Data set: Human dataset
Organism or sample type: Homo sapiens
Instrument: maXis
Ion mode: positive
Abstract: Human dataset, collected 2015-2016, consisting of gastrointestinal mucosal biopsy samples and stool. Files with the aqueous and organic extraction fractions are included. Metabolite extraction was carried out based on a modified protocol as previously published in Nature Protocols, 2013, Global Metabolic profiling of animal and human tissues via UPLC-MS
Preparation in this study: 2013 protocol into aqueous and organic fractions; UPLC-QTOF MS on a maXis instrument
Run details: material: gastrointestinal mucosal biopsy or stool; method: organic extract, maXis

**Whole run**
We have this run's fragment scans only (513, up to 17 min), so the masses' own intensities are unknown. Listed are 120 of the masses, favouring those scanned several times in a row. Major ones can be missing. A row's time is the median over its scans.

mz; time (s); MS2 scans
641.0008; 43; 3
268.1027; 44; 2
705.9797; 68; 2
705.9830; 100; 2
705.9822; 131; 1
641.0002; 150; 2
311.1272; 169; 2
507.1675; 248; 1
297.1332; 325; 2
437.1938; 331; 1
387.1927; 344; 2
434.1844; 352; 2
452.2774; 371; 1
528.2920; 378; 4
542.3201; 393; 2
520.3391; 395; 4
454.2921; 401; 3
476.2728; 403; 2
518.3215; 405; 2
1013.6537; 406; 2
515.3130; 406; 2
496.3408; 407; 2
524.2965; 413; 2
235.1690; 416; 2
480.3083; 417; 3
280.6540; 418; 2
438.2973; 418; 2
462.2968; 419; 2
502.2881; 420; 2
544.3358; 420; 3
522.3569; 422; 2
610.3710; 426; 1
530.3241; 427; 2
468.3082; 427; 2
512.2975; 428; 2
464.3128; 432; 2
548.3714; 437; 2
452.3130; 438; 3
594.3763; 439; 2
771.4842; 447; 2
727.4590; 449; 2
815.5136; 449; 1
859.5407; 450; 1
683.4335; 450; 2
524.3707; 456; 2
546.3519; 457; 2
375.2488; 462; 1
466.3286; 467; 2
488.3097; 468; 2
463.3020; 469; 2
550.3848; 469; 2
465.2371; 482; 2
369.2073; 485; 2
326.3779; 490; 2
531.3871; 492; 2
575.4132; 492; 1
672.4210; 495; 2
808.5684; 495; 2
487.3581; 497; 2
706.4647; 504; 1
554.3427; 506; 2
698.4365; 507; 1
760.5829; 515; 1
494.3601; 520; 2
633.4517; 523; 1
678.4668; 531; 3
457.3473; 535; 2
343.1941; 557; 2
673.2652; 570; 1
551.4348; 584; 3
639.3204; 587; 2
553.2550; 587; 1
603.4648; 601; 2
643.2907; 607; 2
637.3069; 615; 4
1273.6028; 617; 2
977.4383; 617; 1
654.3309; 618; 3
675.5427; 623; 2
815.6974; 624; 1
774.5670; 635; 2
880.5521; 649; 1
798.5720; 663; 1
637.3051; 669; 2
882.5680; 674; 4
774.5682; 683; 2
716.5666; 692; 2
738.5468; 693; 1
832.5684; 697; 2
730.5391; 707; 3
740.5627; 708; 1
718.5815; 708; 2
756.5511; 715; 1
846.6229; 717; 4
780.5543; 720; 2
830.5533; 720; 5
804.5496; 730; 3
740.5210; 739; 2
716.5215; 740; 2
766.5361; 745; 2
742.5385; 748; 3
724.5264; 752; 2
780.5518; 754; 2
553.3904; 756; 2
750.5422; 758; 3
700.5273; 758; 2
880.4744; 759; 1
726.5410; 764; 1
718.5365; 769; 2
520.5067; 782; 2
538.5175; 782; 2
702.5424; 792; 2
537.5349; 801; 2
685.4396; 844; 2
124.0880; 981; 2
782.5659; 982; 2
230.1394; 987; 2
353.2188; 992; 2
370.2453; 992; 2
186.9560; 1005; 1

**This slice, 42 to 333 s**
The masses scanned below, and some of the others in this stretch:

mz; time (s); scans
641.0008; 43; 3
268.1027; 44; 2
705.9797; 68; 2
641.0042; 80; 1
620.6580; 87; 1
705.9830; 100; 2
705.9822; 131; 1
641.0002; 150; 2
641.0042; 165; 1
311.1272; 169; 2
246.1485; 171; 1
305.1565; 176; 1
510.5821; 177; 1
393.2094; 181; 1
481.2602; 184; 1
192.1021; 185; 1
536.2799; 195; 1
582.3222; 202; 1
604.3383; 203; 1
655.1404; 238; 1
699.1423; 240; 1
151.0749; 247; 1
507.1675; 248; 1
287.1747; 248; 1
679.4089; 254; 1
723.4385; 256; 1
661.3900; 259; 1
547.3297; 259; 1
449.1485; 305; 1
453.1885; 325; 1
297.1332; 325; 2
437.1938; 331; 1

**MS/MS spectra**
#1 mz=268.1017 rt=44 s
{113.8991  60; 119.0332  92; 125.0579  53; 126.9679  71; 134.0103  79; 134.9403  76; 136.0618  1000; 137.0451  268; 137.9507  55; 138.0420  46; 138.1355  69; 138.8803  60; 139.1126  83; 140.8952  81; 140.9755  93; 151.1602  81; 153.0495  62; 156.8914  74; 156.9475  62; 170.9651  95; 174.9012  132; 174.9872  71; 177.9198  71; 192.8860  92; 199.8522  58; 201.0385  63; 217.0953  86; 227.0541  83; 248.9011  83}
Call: [M+H]+ of C10H13N5O4; a weak lead is Adenosine, Nc1ncnc2c1ncn2C1OC(CO)C(O)C1O or something close to it.
Peaks: 119.0332 C4H7O4+; 136.0618 C5H6N5+; 137.0451 C5H5N4O+; 201.0385 C9H5N4O2+
Chance of each structure for C10H13N5O4 [M+H]+: Adenosine, Nc1ncnc2c1ncn2C1OC(CO)C(O)C1O 0.28; none of these 0.72

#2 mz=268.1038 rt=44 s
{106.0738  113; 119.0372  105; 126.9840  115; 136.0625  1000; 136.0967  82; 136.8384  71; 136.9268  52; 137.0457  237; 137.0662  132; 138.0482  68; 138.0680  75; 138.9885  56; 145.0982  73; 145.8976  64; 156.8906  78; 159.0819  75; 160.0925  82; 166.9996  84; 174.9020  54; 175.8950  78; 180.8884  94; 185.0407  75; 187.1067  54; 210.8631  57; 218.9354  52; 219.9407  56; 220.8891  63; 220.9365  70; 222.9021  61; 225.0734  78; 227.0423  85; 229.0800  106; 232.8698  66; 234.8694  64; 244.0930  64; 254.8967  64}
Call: [M+H]+ of C10H13N5O4; a weak lead is Adenosine, Nc1ncnc2c1ncn2C1OC(CO)C(O)C1O or something close to it.
Peaks: 137.0457 C5H5N4O+
Chance of each structure for C10H13N5O4 [M+H]+: Adenosine, Nc1ncnc2c1ncn2C1OC(CO)C(O)C1O 0.11; 2-(6-aminopurin-9-yl)-5-methoxyoxolane-3,4-diol, COC1OC(n2cnc3c(N)ncnc32)C(O)C1O 0.06; 2-(hydroxymethyl)-5-(2-imino-1H-purin-9-yl)oxolane-3,4-diol, N=c1nc2c(c[nH]1)ncn2C1OC(CO)C(O)C1O 0.03; none of these 0.80

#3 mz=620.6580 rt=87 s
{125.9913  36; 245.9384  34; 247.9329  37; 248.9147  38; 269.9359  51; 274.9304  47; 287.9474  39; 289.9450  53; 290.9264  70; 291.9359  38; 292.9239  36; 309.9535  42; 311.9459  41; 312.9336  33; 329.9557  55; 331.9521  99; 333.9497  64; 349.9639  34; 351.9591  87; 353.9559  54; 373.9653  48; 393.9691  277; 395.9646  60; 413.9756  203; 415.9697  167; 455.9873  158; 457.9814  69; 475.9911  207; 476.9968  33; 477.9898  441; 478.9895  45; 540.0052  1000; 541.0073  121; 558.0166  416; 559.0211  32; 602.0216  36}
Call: Likely inorganic or metal-containing ion.

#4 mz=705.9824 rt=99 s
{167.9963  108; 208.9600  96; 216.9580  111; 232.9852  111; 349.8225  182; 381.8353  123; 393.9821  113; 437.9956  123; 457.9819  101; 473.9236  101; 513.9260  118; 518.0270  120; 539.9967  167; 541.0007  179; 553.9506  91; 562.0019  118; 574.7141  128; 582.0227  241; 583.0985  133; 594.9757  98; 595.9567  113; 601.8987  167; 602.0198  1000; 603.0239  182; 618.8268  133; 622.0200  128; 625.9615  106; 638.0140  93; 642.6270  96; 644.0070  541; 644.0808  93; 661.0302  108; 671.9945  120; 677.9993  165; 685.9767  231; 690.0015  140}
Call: Losses from the precursor: HF to 685.9767, H2S to 671.9945. No formula scored well. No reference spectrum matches.

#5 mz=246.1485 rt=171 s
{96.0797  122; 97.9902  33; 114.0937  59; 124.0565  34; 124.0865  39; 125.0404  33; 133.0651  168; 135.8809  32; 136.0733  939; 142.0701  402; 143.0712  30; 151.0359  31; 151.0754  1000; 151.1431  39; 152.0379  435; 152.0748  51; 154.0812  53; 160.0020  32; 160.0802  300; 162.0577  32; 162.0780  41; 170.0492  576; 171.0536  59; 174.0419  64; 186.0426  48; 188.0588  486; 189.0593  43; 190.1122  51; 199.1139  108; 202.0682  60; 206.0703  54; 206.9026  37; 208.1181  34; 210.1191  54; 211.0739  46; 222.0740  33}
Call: Ion formula probably C15H20NO2+. This scan alone may not settle the call. Much of the strong signal is not assigned to this ion.

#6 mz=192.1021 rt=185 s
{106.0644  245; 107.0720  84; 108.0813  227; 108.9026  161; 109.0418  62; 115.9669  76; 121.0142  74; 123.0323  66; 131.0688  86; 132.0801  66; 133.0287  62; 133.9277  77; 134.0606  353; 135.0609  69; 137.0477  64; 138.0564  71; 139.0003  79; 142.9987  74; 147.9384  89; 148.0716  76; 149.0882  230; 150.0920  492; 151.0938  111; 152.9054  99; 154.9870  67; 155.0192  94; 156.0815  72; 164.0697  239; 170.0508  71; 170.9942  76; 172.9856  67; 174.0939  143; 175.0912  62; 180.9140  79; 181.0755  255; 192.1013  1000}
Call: Composition C11H14NO2+; not identified further.

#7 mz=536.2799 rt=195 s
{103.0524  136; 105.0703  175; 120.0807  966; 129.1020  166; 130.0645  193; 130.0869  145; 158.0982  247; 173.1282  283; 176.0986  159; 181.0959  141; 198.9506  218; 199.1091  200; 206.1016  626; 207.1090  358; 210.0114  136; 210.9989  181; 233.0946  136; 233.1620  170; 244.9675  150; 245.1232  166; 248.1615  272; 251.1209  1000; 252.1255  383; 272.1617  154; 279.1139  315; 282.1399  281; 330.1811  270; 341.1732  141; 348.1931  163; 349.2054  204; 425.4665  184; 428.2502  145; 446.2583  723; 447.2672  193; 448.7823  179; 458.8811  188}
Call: Small ions: 130.0869 C6H12NO2+, 130.0645 C9H8N+, 120.0807 C8H10N+, 105.0703 C8H9+. No formula scored well. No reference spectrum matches.

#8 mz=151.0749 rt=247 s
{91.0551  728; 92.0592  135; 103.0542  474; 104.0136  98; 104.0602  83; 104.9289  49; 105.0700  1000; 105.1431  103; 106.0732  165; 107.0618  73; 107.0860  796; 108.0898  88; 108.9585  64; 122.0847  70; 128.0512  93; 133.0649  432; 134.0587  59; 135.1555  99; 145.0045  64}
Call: Likely formula C9H10O2 ([M+H]+, ion C9H11O2+).
Peaks: 91.0551 C7H7+ loss of C2H4O2; 103.0542 C8H7+ loss of CH4O2; 105.0700 C8H9+ loss of CH2O2; 107.0860 C8H11+ loss of CO2; 133.0649 C9H9O+ loss of H2O
Chance of each structure for C9H10O2 [M+H]+: 3,5-dimethylbenzoic acid, Cc1cc(C)cc(C(=O)O)c1 0.12; 3,4-Dimethylbenzoic acid, Cc1ccc(C(=O)O)cc1C 0.05; 2,4-dimethylbenzoic acid, Cc1ccc(C(=O)O)c(C)c1 0.04; none of these 0.79

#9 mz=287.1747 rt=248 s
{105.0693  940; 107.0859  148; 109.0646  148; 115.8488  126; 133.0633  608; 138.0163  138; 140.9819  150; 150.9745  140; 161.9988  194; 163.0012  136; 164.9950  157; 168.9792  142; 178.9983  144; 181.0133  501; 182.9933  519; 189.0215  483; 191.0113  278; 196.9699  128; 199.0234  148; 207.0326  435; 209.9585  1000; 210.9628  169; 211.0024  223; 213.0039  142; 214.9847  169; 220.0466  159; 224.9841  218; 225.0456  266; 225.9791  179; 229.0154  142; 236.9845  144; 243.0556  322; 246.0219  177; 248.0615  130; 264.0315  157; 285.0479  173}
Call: Small ions: 107.0859 C8H11+, 105.0693 C8H9+. No formula scored well. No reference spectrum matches.

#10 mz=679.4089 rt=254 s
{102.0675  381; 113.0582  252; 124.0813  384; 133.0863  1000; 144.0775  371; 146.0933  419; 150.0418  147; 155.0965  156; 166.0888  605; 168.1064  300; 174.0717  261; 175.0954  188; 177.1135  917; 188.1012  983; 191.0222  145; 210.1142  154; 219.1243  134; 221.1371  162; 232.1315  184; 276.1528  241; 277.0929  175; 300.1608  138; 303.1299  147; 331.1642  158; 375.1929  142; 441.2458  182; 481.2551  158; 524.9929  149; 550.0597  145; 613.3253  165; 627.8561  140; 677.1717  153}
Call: Ion formula probably C30H63O16+. This ion alone may not settle the call.

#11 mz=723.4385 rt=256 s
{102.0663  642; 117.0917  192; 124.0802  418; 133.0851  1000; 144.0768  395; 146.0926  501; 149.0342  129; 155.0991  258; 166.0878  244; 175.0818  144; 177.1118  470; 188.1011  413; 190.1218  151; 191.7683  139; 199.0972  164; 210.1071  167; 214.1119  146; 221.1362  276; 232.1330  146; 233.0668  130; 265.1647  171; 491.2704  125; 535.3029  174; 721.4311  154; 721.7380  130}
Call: Likely HO-PEG16-OH, OCCOCCOCCOCCOCCOCCOCCOCCOCCOCCOCCOCCOCCOCCOCCOCCO or a close isomer (C32H66O17, [M+H]+).
Peaks: 117.0917 C6H13O2+; 133.0851 C6H13O3+; 177.1118 C8H17O4+; 199.0972 C10H15O4+; 221.1362 C10H21O5+; 233.0668 C9H13O7+; 265.1647 C12H25O6+; 491.2704 C20H43O13+
Chance of each structure for C32H66O17 [M+H]+: HO-PEG16-OH, OCCOCCOCCOCCOCCOCCOCCOCCOCCOCCOCCOCCOCCOCCOCCOCCO 0.43; none of these 0.57

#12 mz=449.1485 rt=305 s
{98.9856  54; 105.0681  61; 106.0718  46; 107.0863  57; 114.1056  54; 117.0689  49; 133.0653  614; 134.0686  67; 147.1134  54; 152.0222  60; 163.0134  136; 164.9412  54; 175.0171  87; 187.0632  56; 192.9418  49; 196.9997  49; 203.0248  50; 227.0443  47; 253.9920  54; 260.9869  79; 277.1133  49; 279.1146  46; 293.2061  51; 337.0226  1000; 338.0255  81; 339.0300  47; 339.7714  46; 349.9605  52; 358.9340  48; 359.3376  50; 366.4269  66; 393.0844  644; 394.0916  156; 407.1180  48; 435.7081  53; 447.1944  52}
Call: Losses from the precursor: C4H8 to 393.0844. Small ions: 107.0863 C8H11+. No formula scored well. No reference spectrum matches.

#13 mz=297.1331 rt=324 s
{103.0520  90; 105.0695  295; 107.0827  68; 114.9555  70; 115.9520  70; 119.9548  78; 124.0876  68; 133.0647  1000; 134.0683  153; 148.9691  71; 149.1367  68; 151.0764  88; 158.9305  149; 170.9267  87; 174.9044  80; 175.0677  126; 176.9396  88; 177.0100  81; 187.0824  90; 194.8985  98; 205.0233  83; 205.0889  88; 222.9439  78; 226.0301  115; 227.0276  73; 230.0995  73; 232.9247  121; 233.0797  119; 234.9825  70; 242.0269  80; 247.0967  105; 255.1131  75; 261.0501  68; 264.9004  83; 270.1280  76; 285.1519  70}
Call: Ion formula probably C15H21O6+.
Peaks: 105.0695 C8H9+; 133.0647 C9H9O+; 233.0797 C13H13O4+; 247.0967 C14H15O4+

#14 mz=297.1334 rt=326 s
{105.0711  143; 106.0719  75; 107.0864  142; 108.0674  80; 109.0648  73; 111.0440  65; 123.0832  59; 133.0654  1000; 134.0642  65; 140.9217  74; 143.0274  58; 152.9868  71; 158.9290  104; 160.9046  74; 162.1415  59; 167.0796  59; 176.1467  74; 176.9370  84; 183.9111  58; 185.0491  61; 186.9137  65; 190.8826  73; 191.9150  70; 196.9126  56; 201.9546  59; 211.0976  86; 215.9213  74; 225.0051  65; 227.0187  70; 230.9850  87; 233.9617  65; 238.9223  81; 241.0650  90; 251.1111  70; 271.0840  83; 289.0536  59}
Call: Ion formula probably C15H21O6+.
Peaks: 107.0864 C8H11+; 109.0648 C7H9O+; 111.0440 C6H7O2+; 133.0654 C9H9O+; 211.0976 C11H15O4+ loss of C4H6O2

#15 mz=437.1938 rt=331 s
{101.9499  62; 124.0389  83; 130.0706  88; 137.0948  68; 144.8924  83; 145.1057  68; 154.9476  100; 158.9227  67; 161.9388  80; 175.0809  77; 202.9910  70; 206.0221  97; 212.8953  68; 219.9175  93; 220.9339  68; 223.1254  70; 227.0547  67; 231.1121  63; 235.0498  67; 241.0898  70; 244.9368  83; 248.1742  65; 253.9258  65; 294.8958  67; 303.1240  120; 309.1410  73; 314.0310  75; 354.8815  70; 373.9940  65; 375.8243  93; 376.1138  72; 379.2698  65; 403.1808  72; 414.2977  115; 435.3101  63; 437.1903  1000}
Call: Ion formula probably C24H30NaO6+. This ion alone may not settle the call.

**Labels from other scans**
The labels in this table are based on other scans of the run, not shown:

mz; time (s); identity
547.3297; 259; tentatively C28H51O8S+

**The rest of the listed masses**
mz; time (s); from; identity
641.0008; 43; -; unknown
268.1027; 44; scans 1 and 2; tentatively Adenosine or an isomer, C10H13N5O4 [M+H]+
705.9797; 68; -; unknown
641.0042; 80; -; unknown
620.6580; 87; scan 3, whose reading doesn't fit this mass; unknown
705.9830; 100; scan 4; unknown
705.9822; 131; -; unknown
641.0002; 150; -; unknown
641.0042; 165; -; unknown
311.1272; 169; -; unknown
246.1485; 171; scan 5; tentatively C15H20NO2+ (the spectrum may be mixed)
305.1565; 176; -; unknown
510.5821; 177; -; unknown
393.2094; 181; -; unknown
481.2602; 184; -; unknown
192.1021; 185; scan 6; probably C11H14NO2+
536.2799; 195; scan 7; unknown
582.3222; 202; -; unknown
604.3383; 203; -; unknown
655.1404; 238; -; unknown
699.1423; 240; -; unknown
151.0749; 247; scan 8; probably C9H10O2 [M+H]+
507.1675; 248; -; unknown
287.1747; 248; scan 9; unknown
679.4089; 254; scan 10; tentatively C30H63O16+
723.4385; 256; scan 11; likely HO-PEG16-OH or an isomer, C32H66O17 [M+H]+, usually a lab contaminant
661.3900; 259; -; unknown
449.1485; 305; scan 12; unknown
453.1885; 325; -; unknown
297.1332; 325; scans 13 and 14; tentatively C15H21O6+
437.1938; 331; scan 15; tentatively C24H30NaO6+